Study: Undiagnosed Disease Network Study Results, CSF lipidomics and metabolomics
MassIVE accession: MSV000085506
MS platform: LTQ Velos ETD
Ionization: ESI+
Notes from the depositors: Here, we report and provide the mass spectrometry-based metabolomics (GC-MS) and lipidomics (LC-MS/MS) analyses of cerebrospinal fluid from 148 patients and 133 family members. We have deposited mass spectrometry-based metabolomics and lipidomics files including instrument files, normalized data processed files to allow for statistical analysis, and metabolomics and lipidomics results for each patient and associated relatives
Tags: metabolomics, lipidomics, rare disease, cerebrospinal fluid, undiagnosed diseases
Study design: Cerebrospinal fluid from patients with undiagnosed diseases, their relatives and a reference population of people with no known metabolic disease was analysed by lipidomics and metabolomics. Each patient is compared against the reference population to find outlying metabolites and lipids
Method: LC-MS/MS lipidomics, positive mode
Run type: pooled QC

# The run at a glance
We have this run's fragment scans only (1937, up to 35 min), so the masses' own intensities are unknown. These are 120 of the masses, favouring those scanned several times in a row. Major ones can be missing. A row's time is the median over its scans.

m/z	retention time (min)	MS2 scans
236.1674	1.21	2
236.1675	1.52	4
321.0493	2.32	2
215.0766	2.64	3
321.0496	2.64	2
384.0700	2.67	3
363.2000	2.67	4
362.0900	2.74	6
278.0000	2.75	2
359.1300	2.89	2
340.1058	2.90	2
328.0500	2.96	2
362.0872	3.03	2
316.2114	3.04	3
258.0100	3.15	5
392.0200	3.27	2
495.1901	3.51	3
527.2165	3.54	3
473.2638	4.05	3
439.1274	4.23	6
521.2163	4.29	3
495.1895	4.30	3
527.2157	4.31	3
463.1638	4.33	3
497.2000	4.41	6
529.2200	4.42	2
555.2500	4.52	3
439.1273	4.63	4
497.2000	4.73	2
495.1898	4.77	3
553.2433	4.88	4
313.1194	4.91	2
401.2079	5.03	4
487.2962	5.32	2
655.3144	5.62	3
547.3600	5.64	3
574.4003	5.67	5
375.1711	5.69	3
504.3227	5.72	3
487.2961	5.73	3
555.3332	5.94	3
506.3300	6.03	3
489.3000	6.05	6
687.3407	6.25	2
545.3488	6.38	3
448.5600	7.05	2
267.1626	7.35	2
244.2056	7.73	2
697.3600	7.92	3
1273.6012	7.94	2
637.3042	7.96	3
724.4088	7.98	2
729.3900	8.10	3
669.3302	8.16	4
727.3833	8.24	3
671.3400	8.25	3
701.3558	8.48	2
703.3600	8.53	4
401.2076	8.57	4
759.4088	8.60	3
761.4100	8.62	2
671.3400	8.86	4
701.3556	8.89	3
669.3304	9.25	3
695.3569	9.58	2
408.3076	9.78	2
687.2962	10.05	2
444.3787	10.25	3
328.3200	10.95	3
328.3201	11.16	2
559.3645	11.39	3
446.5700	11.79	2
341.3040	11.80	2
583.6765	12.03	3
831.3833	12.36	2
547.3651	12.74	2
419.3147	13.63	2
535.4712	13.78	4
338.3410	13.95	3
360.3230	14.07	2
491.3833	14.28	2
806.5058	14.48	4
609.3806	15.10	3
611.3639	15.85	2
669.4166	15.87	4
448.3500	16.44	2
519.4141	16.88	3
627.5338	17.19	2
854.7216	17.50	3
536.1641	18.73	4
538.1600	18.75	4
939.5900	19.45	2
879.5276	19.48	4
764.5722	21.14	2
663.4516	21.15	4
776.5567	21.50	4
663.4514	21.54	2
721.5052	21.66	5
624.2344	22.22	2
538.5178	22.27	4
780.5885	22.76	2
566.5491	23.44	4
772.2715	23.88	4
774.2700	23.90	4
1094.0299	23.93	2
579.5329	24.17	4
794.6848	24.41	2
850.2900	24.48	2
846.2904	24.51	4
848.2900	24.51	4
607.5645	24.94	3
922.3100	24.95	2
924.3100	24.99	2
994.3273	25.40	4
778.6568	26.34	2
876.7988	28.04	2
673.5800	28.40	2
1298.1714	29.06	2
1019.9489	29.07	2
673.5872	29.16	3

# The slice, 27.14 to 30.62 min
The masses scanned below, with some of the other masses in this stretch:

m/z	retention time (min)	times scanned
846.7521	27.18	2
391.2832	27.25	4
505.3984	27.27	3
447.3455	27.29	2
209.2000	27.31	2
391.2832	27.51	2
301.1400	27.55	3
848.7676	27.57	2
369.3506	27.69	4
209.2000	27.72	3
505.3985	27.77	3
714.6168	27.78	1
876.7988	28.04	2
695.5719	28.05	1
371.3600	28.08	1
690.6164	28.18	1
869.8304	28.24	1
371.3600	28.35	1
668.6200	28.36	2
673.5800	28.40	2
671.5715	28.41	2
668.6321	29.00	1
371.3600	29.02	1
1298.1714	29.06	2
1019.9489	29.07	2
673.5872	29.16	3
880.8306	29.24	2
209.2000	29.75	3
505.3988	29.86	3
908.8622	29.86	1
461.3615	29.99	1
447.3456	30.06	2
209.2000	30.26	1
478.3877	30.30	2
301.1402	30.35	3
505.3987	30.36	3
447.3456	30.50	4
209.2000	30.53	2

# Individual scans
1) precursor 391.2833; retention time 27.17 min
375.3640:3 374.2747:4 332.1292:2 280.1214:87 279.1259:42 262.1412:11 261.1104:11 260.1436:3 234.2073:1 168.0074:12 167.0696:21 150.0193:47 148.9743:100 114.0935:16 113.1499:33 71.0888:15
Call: Tentative composition C24H39O4+. Much of the strong signal is not assigned to this ion.

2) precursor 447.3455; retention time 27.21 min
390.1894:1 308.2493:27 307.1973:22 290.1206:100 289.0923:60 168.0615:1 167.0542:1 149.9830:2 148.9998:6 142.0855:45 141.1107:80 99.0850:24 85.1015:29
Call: Tentative composition C28H47O4+. This scan alone may not settle the call. Much of the strong signal is not assigned to this ion.

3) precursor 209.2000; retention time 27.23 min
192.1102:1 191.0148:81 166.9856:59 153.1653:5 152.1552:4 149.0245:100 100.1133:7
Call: Tentative composition C13H25N2+. This scan alone may not settle the call. Much of the strong signal is not assigned to this ion.

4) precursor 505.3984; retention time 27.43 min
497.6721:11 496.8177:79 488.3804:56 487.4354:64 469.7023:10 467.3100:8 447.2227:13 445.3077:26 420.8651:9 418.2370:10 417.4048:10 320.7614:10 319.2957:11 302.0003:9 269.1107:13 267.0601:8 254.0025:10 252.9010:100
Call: Tentative composition C30H53N2O4+. This scan alone may not settle the call. Much of the strong signal is not assigned to this ion.

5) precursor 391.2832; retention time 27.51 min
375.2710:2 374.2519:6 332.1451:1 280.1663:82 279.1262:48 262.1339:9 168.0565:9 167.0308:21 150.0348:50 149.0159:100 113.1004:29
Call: Tentative composition C24H39O4+. Much of the strong signal is not assigned to this ion.

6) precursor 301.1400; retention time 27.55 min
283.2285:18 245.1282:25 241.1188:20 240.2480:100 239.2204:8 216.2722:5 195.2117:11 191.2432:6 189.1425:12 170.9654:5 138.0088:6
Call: Composition C16H22NaO4+; not identified further. This ion alone may not settle the call.

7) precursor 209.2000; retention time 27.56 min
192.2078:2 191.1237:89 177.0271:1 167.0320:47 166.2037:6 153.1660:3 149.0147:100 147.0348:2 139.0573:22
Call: Tentative composition C13H25N2+. This scan alone may not settle the call. Much of the strong signal is not assigned to this ion.

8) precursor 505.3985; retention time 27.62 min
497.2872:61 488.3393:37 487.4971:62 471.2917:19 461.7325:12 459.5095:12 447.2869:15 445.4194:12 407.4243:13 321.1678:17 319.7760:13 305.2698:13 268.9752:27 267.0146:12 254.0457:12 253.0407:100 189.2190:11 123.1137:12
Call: Tentative composition C30H53N2O4+.

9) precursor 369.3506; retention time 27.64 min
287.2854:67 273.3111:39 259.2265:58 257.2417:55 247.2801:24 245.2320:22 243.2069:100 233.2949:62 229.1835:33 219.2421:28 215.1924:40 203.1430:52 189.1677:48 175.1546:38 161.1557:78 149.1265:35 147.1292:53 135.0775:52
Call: Composition C27H45+; not identified further. This scan alone may not settle the call. Much of the strong signal is not assigned to this ion.

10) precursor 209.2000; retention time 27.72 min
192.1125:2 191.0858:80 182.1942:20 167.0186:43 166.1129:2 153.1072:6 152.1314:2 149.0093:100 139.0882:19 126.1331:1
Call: Tentative composition C13H25N2+. This scan alone may not settle the call. Much of the strong signal is not assigned to this ion.

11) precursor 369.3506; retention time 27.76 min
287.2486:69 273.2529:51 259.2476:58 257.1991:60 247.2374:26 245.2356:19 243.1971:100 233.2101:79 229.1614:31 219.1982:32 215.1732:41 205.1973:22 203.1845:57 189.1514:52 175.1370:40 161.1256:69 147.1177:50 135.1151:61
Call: Tentative composition C27H45+. This scan alone may not settle the call. Much of the strong signal is not assigned to this ion.

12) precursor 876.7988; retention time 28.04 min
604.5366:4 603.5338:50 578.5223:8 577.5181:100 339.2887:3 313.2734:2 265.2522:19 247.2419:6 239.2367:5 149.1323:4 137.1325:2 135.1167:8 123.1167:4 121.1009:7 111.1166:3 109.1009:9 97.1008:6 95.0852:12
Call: [M+NH4]+ of TG 52:2, C55H102O6 (rule-based lipid annotation).
Peak assignments:
  95.0852 = C7H11+
  97.1008 = C7H13+
  109.1009 = C8H13+
  121.1009 = C9H13+
  123.1167 = C9H15+
  135.1167 = C10H15+
  239.2367 = C16H31O+
  247.2419 = C18H31+
  265.2522 = C18H33O+
  577.5181 = C37H69O4+
  603.5338 = C39H71O4+

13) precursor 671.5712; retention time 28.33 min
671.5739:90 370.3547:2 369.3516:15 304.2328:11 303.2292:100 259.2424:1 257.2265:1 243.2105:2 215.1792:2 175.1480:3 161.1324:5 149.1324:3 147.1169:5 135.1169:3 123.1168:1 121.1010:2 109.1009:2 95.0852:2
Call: Tentative: CE 18:2 (C45H76O2, [M+Na]+). Double-bond position and branching are not determined.
Peak assignments:
  121.1010 = C9H13+
  161.1324 = C12H17+
  259.2424 = C19H31+
  303.2292 = C18H32NaO2+
  369.3516 = C27H45+
  671.5739 = C45H76NaO2+ (precursor)

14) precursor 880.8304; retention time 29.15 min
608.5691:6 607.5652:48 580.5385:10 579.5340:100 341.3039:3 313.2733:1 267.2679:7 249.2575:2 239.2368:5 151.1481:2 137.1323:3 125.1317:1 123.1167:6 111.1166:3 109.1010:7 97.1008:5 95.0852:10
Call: [M+NH4]+ of TG 52:0, C55H106O6 (rule-based lipid annotation).
Peak assignments:
  95.0852 = C7H11+
  97.1008 = C7H13+
  109.1010 = C8H13+
  123.1167 = C9H15+
  239.2368 = C16H31O+
  267.2679 = C18H35O+
  579.5340 = C37H71O4+
  607.5652 = C39H75O4+

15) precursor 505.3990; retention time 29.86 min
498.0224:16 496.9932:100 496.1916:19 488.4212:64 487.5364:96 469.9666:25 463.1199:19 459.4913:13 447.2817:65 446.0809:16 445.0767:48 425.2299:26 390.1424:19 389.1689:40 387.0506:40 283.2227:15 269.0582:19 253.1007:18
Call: Tentative composition C30H53N2O4+. This scan alone may not settle the call. Much of the strong signal is not assigned to this ion.

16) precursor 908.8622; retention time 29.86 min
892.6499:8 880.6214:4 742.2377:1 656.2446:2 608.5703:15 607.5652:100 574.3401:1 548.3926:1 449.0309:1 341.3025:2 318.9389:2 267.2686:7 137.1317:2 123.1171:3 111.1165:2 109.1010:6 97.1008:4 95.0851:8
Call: Lipid: TG 54:0 (C57H110O6, [M+NH4]+).
Peak assignments:
  95.0851 = C7H11+
  97.1008 = C7H13+
  109.1010 = C8H13+
  267.2686 = C18H35O+
  607.5652 = C39H75O4+

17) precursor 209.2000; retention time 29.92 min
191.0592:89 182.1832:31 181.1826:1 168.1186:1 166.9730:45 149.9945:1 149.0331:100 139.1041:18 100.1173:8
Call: Tentative composition C13H25N2+. This scan alone may not settle the call. Much of the strong signal is not assigned to this ion.

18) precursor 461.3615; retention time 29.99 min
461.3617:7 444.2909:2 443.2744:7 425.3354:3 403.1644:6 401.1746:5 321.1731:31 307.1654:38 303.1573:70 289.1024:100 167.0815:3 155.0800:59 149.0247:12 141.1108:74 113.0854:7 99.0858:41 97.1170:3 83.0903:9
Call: Tentative composition C29H49O4+. This ion alone may not settle the call. Much of the strong signal is not assigned to this ion.

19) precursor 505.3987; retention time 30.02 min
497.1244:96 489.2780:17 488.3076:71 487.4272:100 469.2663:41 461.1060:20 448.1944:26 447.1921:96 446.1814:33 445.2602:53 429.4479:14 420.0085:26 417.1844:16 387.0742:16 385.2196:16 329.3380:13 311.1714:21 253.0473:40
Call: Tentative composition C30H53N2O4+. This scan alone may not settle the call. Much of the strong signal is not assigned to this ion.

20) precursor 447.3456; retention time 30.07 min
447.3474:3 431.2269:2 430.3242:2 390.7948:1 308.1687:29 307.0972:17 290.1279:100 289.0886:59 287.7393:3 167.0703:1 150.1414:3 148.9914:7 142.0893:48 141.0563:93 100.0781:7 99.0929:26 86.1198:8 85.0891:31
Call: Tentative composition C28H47O4+. This scan alone may not settle the call. Much of the strong signal is not assigned to this ion.

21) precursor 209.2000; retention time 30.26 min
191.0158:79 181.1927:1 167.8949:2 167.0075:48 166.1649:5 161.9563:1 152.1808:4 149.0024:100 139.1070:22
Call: Likely siloxane background ion. This scan alone may not settle the call.

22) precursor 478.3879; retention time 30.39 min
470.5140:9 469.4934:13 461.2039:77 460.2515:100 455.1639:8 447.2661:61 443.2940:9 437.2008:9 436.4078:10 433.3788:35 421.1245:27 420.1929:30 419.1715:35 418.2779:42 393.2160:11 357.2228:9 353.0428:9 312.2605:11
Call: Tentative composition C29H52NO4+. Much of the strong signal is not assigned to this ion.

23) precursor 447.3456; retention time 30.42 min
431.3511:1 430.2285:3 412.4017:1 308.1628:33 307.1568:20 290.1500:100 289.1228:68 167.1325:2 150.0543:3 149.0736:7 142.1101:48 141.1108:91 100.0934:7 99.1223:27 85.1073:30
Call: Tentative composition C28H47O4+. This scan alone may not settle the call. Much of the strong signal is not assigned to this ion.

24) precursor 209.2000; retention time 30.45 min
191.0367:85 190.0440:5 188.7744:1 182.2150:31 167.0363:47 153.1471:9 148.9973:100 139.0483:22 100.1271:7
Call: Likely siloxane background ion. This scan alone may not settle the call.

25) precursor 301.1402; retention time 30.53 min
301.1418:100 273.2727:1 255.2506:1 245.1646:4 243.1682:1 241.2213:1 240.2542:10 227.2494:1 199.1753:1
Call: Composition C16H22NaO4+; not identified further. This ion alone may not settle the call.

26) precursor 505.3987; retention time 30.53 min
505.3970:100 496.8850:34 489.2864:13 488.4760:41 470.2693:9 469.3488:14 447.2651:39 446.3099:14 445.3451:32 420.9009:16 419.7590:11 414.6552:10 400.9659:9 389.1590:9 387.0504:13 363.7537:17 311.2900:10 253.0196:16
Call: Tentative composition C30H53N2O4+. This scan alone may not settle the call.

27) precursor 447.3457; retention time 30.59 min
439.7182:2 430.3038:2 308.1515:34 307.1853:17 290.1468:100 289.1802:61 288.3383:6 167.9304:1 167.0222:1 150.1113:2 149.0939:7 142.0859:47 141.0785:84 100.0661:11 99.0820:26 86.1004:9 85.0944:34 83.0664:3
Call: C28H47O4+; most likely C28H46O4 as [M+H]+. No structure assigned. Much of the strong signal is not assigned to this ion.

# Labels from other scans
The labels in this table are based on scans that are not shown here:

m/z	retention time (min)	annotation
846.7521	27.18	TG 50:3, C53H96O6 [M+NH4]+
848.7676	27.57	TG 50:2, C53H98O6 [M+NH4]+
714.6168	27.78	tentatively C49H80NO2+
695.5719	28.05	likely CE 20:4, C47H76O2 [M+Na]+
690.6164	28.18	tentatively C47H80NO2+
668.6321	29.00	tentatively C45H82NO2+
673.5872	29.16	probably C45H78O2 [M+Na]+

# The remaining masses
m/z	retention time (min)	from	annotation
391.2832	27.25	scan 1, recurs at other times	tentatively C24H39O4+ (the spectrum may be mixed) (perhaps background, or a peak's tail)
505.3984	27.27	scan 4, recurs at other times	tentatively C30H53N2O4+ (the spectrum may be mixed) (perhaps background, or a peak's tail)
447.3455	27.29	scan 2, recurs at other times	tentatively C28H47O4+ (the spectrum may be mixed) (perhaps background, or a peak's tail)
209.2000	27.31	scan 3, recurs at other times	tentatively C13H25N2+ (the spectrum may be mixed) (perhaps background, or a peak's tail)
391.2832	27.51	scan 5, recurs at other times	tentatively C24H39O4+ (the spectrum may be mixed) (perhaps background, or a peak's tail)
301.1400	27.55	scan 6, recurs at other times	probably C16H22NaO4+ (perhaps background, or a peak's tail)
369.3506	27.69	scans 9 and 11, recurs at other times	probably C27H45+ (the spectrum may be mixed) (perhaps background, or a peak's tail)
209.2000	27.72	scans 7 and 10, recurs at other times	tentatively C13H25N2+ (the spectrum may be mixed) (perhaps background, or a peak's tail)
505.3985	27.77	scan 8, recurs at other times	tentatively C30H53N2O4+ (perhaps background, or a peak's tail)
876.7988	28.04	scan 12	TG 52:2, C55H102O6 [M+NH4]+
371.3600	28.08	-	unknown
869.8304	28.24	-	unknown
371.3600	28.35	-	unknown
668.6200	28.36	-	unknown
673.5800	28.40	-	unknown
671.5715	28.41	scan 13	tentatively CE 18:2 or an isomer, C45H76O2 [M+Na]+
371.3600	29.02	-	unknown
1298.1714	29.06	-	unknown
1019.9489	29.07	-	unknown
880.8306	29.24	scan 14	TG 52:0, C55H106O6 [M+NH4]+
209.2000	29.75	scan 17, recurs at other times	tentatively C13H25N2+ (the spectrum may be mixed) (perhaps background, or a peak's tail)
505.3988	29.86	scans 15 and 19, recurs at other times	tentatively C30H53N2O4+ (the spectrum may be mixed) (perhaps background, or a peak's tail)
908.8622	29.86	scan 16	TG 54:0, C57H110O6 [M+NH4]+
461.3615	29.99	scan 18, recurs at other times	tentatively C29H49O4+ (the spectrum may be mixed) (perhaps background, or a peak's tail)
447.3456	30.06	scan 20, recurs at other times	tentatively C28H47O4+ (the spectrum may be mixed) (perhaps background, or a peak's tail)
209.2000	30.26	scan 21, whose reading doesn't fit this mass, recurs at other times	unknown (perhaps background, or a peak's tail)
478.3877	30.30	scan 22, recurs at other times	tentatively C29H52NO4+ (the spectrum may be mixed) (perhaps background, or a peak's tail)
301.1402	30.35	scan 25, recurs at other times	probably C16H22NaO4+ (perhaps background, or a peak's tail)
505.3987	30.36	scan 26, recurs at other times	tentatively C30H53N2O4+ (perhaps background, or a peak's tail)
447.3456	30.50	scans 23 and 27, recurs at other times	probably C28H46O4 [M+H]+ (the spectrum may be mixed) (perhaps background, or a peak's tail)
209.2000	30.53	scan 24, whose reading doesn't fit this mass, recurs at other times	unknown (perhaps background, or a peak's tail)